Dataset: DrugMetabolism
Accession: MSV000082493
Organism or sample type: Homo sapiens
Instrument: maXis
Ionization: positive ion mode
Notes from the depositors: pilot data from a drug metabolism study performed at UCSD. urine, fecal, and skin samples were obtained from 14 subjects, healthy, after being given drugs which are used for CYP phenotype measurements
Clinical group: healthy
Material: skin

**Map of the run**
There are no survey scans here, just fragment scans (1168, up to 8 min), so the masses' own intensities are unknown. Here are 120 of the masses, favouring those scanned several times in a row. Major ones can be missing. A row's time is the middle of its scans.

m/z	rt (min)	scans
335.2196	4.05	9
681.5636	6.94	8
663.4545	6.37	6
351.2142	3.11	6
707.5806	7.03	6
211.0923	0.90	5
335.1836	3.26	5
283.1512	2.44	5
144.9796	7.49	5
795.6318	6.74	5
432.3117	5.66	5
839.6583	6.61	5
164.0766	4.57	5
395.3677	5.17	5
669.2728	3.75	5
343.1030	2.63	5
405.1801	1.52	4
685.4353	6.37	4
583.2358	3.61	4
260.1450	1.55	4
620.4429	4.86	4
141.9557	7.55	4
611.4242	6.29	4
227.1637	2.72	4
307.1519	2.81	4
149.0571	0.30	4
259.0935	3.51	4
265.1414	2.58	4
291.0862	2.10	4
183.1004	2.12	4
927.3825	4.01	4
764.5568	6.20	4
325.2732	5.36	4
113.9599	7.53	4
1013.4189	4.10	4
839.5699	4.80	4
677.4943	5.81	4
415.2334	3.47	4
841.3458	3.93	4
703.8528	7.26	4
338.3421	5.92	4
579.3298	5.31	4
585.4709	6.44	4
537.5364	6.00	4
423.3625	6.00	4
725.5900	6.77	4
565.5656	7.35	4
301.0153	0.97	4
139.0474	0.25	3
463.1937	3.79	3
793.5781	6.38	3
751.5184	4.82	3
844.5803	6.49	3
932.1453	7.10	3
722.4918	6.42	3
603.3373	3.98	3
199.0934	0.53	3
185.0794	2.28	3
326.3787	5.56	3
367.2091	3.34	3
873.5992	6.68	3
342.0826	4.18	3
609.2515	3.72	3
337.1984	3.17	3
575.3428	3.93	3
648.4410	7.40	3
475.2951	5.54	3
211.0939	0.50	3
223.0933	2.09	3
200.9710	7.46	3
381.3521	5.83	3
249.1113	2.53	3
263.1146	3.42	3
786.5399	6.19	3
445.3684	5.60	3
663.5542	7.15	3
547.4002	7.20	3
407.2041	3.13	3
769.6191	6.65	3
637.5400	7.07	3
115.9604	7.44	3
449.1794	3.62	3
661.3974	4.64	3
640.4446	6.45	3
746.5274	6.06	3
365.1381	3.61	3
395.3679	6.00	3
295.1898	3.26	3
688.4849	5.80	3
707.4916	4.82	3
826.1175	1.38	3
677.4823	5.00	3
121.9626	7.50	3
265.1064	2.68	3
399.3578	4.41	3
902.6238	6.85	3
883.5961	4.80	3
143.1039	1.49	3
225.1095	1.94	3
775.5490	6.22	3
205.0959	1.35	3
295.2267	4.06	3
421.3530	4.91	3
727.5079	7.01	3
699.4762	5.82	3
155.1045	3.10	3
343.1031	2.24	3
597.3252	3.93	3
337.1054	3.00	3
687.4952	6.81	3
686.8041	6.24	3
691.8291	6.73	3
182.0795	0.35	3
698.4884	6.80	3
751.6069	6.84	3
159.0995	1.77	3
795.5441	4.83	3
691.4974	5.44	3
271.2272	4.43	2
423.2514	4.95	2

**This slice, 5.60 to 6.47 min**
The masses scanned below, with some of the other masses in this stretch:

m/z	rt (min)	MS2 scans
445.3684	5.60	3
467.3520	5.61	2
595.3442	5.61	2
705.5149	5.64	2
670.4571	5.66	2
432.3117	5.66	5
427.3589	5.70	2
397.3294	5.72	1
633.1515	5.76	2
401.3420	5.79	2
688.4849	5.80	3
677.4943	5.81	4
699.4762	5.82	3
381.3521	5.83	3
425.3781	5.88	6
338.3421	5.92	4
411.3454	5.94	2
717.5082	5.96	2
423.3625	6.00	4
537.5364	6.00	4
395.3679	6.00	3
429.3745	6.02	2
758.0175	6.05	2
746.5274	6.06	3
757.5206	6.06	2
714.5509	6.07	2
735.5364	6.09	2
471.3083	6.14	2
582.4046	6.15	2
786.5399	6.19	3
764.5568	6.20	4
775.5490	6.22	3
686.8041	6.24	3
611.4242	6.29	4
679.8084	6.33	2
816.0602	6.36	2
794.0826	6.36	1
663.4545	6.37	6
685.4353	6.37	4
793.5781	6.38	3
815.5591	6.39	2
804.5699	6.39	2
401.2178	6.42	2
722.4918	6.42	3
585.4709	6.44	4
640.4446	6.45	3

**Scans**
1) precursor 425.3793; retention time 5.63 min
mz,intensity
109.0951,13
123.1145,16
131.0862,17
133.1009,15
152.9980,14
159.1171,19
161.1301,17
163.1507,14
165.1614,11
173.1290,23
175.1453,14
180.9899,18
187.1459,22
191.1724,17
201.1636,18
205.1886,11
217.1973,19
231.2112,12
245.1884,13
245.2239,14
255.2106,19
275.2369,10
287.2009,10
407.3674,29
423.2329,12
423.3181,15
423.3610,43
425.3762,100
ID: Tentative composition C30H49O+.

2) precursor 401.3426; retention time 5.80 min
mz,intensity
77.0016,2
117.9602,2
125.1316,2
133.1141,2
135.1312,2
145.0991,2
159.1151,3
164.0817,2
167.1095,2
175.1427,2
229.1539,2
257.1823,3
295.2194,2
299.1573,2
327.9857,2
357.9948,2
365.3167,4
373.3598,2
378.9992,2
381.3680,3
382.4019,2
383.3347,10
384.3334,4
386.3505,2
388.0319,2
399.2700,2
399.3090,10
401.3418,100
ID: Tentative composition C27H45O2+.

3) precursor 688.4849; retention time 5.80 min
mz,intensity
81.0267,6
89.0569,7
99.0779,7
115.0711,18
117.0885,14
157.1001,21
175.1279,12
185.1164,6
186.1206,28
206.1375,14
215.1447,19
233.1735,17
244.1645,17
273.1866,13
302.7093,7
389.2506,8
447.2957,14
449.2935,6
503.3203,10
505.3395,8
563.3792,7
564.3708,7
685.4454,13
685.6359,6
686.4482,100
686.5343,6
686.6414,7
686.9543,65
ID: Tentative composition C33H70NO13+. This spectrum alone may not be enough to confirm it. Much of the strong signal is not assigned to this ion.

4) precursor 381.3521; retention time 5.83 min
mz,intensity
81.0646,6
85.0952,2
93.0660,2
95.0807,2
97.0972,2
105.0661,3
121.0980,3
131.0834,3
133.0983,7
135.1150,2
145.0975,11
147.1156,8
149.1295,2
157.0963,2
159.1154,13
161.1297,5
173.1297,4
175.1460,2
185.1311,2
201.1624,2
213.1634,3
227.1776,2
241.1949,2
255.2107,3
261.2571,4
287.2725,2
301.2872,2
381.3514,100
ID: Tentative composition C28H45+. A better scan would help confirm this.

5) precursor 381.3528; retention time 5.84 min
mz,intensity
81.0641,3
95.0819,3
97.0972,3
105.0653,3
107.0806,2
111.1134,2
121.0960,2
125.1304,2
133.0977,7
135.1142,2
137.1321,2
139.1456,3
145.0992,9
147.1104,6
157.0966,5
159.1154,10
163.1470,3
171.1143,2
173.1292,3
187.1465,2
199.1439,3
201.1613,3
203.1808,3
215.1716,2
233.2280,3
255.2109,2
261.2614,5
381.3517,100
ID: Tentative composition C28H45+. A better scan would help confirm this.

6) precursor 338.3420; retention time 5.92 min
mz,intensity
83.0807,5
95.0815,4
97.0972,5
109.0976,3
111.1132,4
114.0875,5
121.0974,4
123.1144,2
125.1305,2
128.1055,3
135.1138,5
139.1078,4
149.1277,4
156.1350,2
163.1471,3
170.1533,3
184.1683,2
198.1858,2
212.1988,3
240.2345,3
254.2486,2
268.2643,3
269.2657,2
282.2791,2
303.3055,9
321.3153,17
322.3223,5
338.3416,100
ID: Likely the lipid FA 22:1 amide (C22H43NO, [M+H]+). A better scan would help confirm this. (p = 0.82).
Fragment ions: 338.3416: precursor; 321.3153: C22H41O+ (loss of NH3); 303.3055: C22H39+ (loss of H2O + NH3); 282.2791: C18H36NO+ (loss of C4H8); 268.2643: C17H34NO+ (loss of C5H10); 254.2486: C16H32NO+ (loss of C6H12); 212.1988: C13H26NO+ (loss of C9H18); 198.1858: C12H24NO+ (loss of C10H20); 184.1683: C11H22NO+ (loss of C11H22); 170.1533: C10H20NO+ (loss of C12H24); 163.1471: C12H19+; 128.1055: C7H14NO+; 125.1305: C9H17+

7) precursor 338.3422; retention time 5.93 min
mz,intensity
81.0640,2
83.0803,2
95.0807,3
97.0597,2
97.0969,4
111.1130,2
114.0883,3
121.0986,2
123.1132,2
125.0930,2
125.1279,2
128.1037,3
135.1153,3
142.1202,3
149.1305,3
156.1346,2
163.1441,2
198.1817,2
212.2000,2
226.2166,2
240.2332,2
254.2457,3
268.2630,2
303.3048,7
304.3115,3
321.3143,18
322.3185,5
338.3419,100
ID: Tentatively the lipid FA 22:1 amide (C22H43NO, [M+H]+). A better scan would help confirm this. (p = 0.53).
Fragment ions: 338.3419: precursor; 321.3143: C22H41O+ (loss of NH3); 303.3048: C22H39+ (loss of H2O + NH3); 268.2630: C17H34NO+ (loss of C5H10); 254.2457: C16H32NO+ (loss of C6H12); 240.2332: C15H30NO+ (loss of C7H14); 226.2166: C14H28NO+ (loss of C8H16); 212.2000: C13H26NO+ (loss of C9H18); 149.1305: C11H17+; 135.1153: C10H15+

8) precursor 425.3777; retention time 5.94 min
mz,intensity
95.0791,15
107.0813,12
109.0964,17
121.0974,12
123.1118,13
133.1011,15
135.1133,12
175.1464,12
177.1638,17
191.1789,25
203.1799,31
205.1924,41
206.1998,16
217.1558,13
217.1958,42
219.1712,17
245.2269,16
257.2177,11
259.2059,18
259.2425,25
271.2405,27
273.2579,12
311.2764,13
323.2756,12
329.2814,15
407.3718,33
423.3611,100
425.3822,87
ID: Tentative formulas, best first: C30H49O+ 0.72. Under C30H49O+: fragments: 329.2814 C23H37O+, 273.2579 C20H33+, 271.2405 C20H31+, 259.2425 C19H31+, 259.2059 C18H27O+, 245.2269 C18H29+, 219.1712 C15H23O+, 217.1958 C16H25+, 217.1558 C15H21O+, 205.1924 C15H25+, 203.1799 C15H23+, 191.1789 C14H23+, 177.1638 C13H21+, 175.1464 C13H19+, 133.1011 C10H13+. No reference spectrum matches.

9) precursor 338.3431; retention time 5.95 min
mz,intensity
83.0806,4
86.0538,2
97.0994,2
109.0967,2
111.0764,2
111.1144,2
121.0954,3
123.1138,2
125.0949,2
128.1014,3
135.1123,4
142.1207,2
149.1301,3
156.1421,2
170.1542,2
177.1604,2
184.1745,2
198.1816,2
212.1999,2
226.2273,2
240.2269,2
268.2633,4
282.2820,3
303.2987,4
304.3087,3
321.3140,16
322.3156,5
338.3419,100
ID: The ion is C22H44NO+. A better scan would help confirm this.

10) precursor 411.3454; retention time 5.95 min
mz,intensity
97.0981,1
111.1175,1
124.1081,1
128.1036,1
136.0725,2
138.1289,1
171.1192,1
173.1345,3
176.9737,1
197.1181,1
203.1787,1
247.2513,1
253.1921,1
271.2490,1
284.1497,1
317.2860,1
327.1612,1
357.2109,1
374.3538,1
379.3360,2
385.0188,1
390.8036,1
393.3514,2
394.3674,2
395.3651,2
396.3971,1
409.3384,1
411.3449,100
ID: Tentative composition C23H48NaO4+. Another ion of the same compound would help confirm this.

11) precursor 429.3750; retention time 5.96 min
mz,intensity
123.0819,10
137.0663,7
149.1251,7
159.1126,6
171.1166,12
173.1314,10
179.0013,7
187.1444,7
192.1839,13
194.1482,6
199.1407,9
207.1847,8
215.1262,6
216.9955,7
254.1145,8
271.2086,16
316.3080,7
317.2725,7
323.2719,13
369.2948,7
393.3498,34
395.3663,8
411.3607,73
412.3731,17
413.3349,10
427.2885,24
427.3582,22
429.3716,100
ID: Tentative composition C29H49O2+.

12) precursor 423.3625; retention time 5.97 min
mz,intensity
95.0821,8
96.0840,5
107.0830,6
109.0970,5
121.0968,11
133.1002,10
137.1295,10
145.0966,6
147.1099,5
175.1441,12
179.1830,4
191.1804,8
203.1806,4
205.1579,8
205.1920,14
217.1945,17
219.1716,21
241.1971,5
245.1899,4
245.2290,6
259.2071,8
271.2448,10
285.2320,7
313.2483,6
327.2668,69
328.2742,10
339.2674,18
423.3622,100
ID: C30H47O+; most likely C30H46O as [M+H]+. No structure assigned. (p = 0.81).
Fragment ions: 423.3622: precursor; 339.2674: C24H35O+ (loss of C6H12); 327.2668: C23H35O+ (loss of C7H12); 313.2483: C22H33O+ (loss of C8H14); 259.2071: C18H27O+ (loss of C12H20); 245.1899: C17H25O+ (loss of C13H22); 219.1716: C15H23O+; 217.1945: C16H25+; 205.1920: C15H25+; 205.1579: C14H21O+; 203.1806: C15H23+; 191.1804: C14H23+; 133.1002: C10H13+

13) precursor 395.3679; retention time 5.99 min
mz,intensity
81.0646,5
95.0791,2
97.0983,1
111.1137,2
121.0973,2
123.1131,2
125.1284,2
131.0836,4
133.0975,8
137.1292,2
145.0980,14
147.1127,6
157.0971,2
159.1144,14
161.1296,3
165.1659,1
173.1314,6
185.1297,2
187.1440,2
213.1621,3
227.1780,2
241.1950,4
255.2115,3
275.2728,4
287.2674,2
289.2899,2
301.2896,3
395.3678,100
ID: Tentative composition C29H47+.

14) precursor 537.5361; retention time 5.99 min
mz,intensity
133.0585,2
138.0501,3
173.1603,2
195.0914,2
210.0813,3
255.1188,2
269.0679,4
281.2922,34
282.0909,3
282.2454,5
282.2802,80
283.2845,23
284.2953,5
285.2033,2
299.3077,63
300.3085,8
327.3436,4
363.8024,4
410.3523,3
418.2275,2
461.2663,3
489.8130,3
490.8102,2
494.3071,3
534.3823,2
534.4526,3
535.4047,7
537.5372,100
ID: [M+H]+ of C34H68N2O2; a weak lead is N-[2-(hexadecanoylamino)ethyl]hexadecanamide, CCCCCCCCCCCCCCCC(=O)NCCNC(=O)CCCCCCCCCCCCCCC or something close to it. (p = 0.62). Class: Fatty Acyls. A better scan would help confirm this.
Fragment ions: 537.5372: precursor; 284.2953: C18H38NO+; 282.2802: C18H36NO+; 281.2922: C18H37N2+

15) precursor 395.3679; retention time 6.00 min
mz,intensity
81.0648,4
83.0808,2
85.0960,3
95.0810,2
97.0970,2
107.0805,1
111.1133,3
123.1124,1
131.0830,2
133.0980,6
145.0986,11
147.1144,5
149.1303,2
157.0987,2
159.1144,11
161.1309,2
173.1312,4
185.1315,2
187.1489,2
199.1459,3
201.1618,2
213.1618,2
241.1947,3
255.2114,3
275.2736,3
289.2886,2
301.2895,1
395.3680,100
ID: Tentative composition C29H47+.

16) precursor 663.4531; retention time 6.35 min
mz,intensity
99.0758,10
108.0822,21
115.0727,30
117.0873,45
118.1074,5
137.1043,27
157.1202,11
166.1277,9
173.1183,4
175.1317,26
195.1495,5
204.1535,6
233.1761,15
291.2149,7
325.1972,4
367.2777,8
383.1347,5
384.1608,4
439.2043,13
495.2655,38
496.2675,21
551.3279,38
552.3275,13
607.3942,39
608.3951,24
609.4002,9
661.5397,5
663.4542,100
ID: The ion is C42H64O4P+.

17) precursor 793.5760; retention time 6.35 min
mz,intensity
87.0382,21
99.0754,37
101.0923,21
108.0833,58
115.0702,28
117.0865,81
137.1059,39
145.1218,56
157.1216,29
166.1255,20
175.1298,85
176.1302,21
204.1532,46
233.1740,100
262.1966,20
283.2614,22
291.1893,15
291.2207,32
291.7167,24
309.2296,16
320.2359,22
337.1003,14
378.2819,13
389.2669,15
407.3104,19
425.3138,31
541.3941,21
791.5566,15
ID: Tentative composition C46H82O8P+. Another ion of the same compound would help confirm this. Much of the strong signal is not assigned to this ion.

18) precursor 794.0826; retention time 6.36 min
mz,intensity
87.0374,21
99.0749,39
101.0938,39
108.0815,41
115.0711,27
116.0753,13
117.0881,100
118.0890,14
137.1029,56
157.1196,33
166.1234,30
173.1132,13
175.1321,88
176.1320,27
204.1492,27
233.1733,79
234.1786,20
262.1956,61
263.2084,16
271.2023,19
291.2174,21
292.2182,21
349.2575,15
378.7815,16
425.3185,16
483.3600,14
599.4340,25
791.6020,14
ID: Small ions: 166.1234 C10H16NO+, 108.0815 C7H10N+. No confident formula. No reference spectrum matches.

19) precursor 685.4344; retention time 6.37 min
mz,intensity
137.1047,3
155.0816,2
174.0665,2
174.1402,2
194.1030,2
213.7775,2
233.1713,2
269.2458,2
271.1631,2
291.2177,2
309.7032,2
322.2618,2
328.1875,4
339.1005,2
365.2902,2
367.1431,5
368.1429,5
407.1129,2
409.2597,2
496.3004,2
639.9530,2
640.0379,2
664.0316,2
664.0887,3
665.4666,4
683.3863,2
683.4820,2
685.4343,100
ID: Tentative composition C42H63NaO4P+. Another ion of the same compound would help confirm this.

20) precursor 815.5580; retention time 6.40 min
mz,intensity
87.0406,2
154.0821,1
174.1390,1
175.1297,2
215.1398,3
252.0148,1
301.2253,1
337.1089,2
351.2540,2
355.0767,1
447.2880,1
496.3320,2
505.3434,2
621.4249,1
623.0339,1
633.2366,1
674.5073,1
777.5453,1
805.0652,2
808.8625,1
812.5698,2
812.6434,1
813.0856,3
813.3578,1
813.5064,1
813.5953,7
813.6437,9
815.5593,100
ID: Tentative composition C46H81NaO8P+. Another ion of the same compound would help confirm this.

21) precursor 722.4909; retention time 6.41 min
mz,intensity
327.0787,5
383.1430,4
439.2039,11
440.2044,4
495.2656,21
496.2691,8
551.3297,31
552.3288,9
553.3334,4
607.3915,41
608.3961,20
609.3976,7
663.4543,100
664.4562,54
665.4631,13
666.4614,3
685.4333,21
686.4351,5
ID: Tentative formulas, best first: C37H73NO10P+ 0.09. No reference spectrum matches.

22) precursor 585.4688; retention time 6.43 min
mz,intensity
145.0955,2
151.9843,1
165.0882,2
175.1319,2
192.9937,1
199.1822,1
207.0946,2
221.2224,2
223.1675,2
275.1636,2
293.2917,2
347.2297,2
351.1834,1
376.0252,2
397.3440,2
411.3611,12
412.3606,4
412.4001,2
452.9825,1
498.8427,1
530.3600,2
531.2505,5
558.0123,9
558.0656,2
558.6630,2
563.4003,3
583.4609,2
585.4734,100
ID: The ion is C32H66NaO7+. Another ion of the same compound would help confirm this.

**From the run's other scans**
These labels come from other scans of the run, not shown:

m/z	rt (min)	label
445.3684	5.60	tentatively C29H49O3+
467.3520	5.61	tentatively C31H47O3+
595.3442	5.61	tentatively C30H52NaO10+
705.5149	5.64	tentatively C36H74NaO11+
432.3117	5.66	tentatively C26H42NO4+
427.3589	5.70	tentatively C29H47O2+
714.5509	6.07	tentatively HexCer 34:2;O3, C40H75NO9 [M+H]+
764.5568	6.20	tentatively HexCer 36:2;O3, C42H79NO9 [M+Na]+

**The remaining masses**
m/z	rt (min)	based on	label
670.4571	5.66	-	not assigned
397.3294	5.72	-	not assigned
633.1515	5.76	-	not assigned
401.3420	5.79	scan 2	tentatively C27H45O2+
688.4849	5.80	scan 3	tentatively C33H70NO13+ (the spectrum may be mixed)
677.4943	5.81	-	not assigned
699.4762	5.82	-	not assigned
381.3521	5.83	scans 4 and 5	tentatively C28H45+
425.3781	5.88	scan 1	tentatively C30H49O+
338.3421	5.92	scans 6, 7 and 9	likely FA 22:1 amide, C22H43NO [M+H]+, usually a lab contaminant
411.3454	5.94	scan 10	tentatively C23H48NaO4+
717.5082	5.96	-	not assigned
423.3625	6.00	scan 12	probably C30H46O [M+H]+
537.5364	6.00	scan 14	tentatively N-[2-(hexadecanoylamino)ethyl]hexadecanamide or an isomer, C34H68N2O2 [M+H]+, usually a lab contaminant
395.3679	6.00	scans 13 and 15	tentatively C29H47+
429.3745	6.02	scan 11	tentatively C29H49O2+
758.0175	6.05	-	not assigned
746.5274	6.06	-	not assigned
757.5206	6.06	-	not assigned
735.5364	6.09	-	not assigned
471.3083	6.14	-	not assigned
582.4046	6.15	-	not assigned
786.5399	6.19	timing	probably [M+2Na-H]+ of the molecule that gives 764.5568 (tentatively HexCer 36:2;O3)
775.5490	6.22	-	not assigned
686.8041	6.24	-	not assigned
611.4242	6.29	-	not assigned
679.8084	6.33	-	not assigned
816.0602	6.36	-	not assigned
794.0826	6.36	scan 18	not assigned
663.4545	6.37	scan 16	probably C42H64O4P+
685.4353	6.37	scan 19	tentatively C42H63NaO4P+
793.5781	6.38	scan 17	tentatively C46H82O8P+ (the spectrum may be mixed)
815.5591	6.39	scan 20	tentatively C46H81NaO8P+
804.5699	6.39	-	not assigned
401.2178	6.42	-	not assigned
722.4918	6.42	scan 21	not assigned
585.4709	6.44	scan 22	probably C32H66NaO7+
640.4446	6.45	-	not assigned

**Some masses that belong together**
- At 6.20 min, 2 masses probably come from one molecule, tentatively HexCer 36:2;O3 (C42H79NO9): 764.5568 [M+Na]+ and 786.5399 [M+2Na-H]+.